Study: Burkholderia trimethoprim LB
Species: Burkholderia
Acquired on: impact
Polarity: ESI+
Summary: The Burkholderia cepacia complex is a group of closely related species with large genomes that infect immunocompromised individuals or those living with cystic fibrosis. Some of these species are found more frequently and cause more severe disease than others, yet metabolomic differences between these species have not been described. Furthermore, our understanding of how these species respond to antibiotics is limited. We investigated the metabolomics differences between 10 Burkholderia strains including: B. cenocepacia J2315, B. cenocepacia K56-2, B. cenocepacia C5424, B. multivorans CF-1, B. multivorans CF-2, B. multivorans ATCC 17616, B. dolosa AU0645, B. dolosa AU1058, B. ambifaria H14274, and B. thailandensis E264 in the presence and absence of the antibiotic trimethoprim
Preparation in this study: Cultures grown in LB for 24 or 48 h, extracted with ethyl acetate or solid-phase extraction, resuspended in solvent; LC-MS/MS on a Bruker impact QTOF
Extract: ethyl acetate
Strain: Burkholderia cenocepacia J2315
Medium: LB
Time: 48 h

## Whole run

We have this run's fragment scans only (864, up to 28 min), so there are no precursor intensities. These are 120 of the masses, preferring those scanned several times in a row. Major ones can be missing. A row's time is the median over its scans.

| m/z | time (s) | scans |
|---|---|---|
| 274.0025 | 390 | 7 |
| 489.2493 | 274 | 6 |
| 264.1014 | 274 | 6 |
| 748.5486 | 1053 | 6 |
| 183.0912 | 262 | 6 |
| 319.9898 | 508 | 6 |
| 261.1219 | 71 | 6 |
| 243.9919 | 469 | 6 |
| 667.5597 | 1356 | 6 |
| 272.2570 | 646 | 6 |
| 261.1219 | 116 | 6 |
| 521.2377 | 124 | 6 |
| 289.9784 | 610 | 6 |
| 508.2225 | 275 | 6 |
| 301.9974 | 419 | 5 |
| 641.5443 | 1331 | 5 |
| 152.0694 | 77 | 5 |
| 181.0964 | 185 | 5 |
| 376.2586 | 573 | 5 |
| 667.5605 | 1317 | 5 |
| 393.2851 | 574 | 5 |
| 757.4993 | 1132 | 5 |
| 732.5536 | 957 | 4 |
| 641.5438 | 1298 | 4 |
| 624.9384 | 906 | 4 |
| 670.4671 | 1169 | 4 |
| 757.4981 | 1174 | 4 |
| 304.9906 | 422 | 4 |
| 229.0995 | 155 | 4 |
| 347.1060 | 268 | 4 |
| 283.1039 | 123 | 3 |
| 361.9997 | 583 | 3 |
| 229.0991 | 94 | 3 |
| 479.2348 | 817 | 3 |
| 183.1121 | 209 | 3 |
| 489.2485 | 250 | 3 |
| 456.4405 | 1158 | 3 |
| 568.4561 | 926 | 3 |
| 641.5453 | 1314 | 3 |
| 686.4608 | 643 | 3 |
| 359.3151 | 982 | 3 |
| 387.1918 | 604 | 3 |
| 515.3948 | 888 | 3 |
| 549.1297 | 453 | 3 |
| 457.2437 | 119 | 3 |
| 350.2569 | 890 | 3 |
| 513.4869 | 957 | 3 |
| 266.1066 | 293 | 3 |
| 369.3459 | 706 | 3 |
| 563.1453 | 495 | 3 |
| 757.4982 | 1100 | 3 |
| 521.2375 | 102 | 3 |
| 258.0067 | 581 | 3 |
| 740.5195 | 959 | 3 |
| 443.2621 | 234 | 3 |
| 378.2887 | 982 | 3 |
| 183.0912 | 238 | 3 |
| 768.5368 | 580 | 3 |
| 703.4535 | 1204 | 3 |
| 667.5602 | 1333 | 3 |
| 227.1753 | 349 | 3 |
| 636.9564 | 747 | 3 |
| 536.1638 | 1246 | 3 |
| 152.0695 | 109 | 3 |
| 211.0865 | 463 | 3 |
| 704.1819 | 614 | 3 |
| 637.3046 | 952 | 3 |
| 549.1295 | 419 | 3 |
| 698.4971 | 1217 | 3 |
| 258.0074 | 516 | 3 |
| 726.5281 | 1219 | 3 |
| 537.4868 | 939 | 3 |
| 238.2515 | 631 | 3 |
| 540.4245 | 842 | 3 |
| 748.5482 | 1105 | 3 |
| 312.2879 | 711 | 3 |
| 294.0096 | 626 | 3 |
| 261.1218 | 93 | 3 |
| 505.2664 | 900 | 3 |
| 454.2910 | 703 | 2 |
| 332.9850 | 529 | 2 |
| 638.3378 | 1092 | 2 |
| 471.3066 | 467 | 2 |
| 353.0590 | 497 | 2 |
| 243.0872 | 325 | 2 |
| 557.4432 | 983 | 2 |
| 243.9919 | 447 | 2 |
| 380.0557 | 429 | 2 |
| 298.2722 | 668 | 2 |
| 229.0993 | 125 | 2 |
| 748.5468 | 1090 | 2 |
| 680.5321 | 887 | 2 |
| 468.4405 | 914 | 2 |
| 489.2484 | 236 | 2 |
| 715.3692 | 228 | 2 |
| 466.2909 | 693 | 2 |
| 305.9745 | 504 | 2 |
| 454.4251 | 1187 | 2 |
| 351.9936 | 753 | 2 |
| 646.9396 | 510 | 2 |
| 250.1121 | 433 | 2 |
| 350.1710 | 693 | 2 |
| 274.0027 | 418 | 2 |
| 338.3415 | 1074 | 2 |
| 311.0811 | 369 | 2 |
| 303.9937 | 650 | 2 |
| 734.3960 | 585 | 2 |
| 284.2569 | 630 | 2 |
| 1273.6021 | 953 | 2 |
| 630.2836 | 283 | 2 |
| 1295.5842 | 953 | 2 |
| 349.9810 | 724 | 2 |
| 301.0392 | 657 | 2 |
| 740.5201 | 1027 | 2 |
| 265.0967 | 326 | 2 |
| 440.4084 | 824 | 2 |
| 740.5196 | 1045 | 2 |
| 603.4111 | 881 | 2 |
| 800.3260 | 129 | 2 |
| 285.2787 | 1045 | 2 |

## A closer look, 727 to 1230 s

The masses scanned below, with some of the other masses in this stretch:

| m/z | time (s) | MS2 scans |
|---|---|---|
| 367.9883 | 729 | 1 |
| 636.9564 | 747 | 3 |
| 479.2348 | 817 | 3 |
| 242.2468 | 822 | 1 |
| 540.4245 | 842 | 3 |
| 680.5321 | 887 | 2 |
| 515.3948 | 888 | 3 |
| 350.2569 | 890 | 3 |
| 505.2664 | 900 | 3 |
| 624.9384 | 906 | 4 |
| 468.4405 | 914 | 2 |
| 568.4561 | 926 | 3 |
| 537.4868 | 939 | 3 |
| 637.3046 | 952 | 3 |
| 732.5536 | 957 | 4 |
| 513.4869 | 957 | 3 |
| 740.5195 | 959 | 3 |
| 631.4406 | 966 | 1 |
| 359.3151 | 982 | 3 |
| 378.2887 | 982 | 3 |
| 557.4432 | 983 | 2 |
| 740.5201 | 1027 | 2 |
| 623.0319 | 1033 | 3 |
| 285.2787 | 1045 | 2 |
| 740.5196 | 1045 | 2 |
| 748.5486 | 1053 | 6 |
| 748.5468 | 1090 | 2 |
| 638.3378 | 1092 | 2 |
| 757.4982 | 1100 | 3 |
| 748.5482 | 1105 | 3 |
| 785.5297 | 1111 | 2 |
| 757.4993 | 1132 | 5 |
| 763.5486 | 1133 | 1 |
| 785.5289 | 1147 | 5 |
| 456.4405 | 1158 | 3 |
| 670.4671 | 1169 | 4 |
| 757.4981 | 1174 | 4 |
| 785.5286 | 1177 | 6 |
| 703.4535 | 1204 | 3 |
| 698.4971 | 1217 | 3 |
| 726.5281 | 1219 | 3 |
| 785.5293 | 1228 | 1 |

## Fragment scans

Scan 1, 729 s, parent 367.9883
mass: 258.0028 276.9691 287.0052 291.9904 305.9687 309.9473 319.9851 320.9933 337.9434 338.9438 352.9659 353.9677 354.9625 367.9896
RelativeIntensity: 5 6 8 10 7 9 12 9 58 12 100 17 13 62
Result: Losses from the precursor: CH4S to 319.9851. Ranked ion formulas (unconfirmed): C14H10NO7S2+, score 0.10.

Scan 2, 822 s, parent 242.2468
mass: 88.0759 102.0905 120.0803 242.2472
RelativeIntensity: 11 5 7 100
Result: Ion C15H32NO+, likely [M+H]+ of C15H31NO; structure open. (p = 0.85).
Assigned peaks: m/z 88.0759 C4H10NO+ (loss of C11H22); m/z 102.0905 C5H12NO+ (loss of C10H20); m/z 242.2472 precursor
Possible structures for C15H31NO [M+H]+ (probability): N-tridecylacetamide, CCCCCCCCCCCCCNC(C)=O 0.33; 4-undecylmorpholine, CCCCCCCCCCCN1CCOCC1 0.11; N-(9-methyldecyl)butanamide, CCCC(=O)NCCCCCCCCC(C)C 0.07; something else 0.49

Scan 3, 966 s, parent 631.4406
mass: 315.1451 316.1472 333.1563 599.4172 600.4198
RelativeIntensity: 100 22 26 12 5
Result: Losses from the precursor: CH4O to 599.4172. Ranked ion formulas (unconfirmed): C34H63O10+, score 0.23.

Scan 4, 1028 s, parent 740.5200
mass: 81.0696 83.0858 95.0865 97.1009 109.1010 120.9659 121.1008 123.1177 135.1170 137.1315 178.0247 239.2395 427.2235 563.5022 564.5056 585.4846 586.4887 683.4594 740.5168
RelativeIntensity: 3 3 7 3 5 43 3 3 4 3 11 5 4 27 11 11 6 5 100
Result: The ion is C39H76NNaO8P+. (p = 0.98).
Assigned peaks: m/z 81.0696 C6H9+; m/z 83.0858 C6H11+; m/z 95.0865 C7H11+; m/z 97.1009 C7H13+; m/z 109.1010 C8H13+; m/z 121.1008 C9H13+; m/z 123.1177 C9H15+; m/z 135.1170 C10H15+; m/z 137.1315 C10H17+; m/z 427.2235 C20H37NaO6P+; m/z 586.4887 C32H70NNaO4P+ (loss of C7H6O4); m/z 683.4594 C36H69NaO8P+ (loss of C3H7N); m/z 740.5168 precursor

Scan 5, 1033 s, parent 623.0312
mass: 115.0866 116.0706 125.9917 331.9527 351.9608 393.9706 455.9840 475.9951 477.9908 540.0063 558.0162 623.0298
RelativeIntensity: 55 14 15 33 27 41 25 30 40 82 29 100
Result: By mass alone: 116.0706 C5H10NO2+, 115.0866 C5H11N2O+.

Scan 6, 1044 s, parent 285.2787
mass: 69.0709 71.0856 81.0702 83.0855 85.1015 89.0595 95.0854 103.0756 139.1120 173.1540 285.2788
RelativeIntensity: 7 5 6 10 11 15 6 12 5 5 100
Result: [M+H]+ of C18H36O2; a weak lead is stearic acid, CCCCCCCCCCCCCCCCCC(=O)O or something close to it. (p = 0.54).
Assigned peaks: m/z 69.0709 C5H9+; m/z 71.0856 C5H11+; m/z 81.0702 C6H9+; m/z 83.0855 C6H11+; m/z 85.1015 C6H13+; m/z 95.0854 C7H11+; m/z 103.0756 C5H11O2+ (loss of C13H26); m/z 139.1120 C9H15O+; m/z 173.1540 C10H21O2+ (loss of C8H16); m/z 285.2788 precursor

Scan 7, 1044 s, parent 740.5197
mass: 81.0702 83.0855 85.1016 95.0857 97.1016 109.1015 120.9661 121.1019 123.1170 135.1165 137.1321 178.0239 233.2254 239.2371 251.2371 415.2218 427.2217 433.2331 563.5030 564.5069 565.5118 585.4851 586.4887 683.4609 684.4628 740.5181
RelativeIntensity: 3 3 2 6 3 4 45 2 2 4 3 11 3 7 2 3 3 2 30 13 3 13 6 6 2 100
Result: The ion is C39H76NNaO8P+. (p = 0.98).
Assigned peaks: m/z 81.0702 C6H9+; m/z 83.0855 C6H11+; m/z 85.1016 C6H13+; m/z 95.0857 C7H11+; m/z 97.1016 C7H13+; m/z 109.1015 C8H13+; m/z 121.1019 C9H13+; m/z 123.1170 C9H15+; m/z 135.1165 C10H15+; m/z 137.1321 C10H17+; m/z 178.0239 C3H10NNaO4P+; m/z 239.2371 C16H31O+; m/z 251.2371 C17H31O+; m/z 427.2217 C20H37NaO6P+; m/z 683.4609 C36H69NaO8P+ (loss of C3H7N); m/z 740.5181 precursor

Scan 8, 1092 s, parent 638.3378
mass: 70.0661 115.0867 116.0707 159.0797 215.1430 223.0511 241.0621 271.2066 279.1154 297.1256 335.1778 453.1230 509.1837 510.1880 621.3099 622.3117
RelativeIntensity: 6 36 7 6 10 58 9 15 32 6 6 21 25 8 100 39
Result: Tentative composition C33H54NO7P2+. (p = 0.67).
Assigned peaks: m/z 159.0797 C11H11O+; m/z 215.1430 C15H19O+; m/z 271.2066 C19H27O+; m/z 453.1230 C21H27O7P2+ (loss of C12H27N); m/z 509.1837 C25H35O7P2+ (loss of C8H19N); m/z 621.3099 C33H51O7P2+ (loss of NH3)
Possible structures for C33H50O7P2 [M+NH4]+ (probability): CC(C)(C)c1ccc(OP2OCC3(CO2)COP(=O)(Oc2ccc(C(C)(C)C)cc2C(C)(C)C)OC3)c(C(C)(C)C)c1 0.45; something else 0.55

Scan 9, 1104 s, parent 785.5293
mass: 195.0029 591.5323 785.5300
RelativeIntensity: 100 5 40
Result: Tentative composition C41H79NaO10P+.
Assigned peaks: m/z 195.0029 C3H9NaO6P+; m/z 785.5300 precursor

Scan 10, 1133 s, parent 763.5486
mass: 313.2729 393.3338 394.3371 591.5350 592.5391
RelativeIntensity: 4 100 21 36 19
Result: Ion C41H80O10P+, likely [M+H]+ of C41H79O10P; structure open. (p = 0.81).
Assigned peaks: m/z 313.2729 C19H37O3+; m/z 393.3338 C25H45O3+; m/z 591.5350 C38H71O4+ (loss of C3H9O6P)

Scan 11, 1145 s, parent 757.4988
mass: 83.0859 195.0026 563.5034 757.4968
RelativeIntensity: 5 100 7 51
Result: Tentative composition C39H75NaO10P+.
Assigned peaks: m/z 83.0859 C6H11+; m/z 195.0026 C3H9NaO6P+; m/z 757.4968 precursor

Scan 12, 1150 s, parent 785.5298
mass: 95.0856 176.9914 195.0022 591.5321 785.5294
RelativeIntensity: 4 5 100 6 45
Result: Tentative composition C41H79NaO10P+.
Assigned peaks: m/z 95.0856 C7H11+; m/z 176.9914 C3H7NaO5P+; m/z 195.0022 C3H9NaO6P+; m/z 785.5294 precursor

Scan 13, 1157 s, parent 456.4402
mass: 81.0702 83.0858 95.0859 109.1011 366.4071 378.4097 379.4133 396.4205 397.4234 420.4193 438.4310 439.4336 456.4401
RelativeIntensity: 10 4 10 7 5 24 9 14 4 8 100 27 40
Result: Probably Cer 28:0;O2, C28H57NO3, as [M+H]+. (p = 0.85).
Assigned peaks: m/z 81.0702 C6H9+; m/z 83.0858 C6H11+; m/z 95.0859 C7H11+; m/z 109.1011 C8H13+; m/z 366.4071 C25H52N+ (loss of C3H6O3); m/z 378.4097 C26H52N+ (loss of C2H6O3); m/z 396.4205 C26H54NO+ (loss of C2H4O2); m/z 420.4193 C28H54NO+ (loss of 2 H2O); m/z 438.4310 C28H56NO2+ (loss of H2O); m/z 456.4401 precursor

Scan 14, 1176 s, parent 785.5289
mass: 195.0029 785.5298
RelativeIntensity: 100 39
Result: Tentative composition C41H79NaO10P+.
Assigned peaks: m/z 195.0029 C3H9NaO6P+; m/z 785.5298 precursor

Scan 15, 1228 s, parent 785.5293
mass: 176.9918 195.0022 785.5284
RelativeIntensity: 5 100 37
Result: Tentative composition C41H79NaO10P+.
Assigned peaks: m/z 176.9918 C3H7NaO5P+; m/z 195.0022 C3H9NaO6P+; m/z 785.5284 precursor

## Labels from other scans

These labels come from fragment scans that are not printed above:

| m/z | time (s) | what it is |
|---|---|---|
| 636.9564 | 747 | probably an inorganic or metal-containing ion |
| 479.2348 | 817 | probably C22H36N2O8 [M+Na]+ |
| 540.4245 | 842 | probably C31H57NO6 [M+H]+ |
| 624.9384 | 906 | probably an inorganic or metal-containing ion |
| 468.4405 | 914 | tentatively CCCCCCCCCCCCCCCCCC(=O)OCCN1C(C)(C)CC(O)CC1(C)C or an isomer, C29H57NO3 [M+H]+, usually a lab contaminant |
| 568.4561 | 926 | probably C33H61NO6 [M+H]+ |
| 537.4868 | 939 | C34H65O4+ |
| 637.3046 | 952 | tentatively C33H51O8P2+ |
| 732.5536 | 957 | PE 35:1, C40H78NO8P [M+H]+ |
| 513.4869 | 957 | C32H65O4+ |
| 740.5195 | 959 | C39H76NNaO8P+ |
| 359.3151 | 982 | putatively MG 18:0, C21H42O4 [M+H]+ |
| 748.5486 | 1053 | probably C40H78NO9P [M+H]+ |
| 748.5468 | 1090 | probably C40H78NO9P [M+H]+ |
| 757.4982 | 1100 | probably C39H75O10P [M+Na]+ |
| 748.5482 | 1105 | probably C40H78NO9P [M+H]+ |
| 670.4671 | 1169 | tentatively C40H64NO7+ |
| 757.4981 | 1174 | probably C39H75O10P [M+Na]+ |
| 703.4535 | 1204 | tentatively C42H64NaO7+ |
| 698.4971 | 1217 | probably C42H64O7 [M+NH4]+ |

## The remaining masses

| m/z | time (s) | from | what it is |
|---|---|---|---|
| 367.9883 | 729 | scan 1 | unknown |
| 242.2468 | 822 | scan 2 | probably C15H31NO [M+H]+ |
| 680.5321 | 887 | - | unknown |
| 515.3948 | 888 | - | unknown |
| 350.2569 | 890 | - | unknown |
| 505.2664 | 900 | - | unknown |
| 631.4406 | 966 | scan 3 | unknown |
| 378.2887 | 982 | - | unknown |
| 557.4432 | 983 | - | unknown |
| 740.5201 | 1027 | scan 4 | C39H76NNaO8P+ |
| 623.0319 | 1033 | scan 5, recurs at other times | unknown (perhaps background, or a peak's tail) |
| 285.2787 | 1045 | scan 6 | tentatively stearic acid or an isomer, C18H36O2 [M+H]+ |
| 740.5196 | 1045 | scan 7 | C39H76NNaO8P+ |
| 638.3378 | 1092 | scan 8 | tentatively C33H54NO7P2+ |
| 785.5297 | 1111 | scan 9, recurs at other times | tentatively C41H79NaO10P+ (perhaps background, or a peak's tail) |
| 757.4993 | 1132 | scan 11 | tentatively C39H75NaO10P+ |
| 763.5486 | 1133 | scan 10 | probably C41H79O10P [M+H]+ |
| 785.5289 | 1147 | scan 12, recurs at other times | tentatively C41H79NaO10P+ (perhaps background, or a peak's tail) |
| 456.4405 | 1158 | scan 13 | likely Cer 28:0;O2, C28H57NO3 [M+H]+ |
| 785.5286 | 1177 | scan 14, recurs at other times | tentatively C41H79NaO10P+ (perhaps background, or a peak's tail) |
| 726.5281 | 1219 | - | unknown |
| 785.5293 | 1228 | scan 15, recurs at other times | tentatively C41H79NaO10P+ (perhaps background, or a peak's tail) |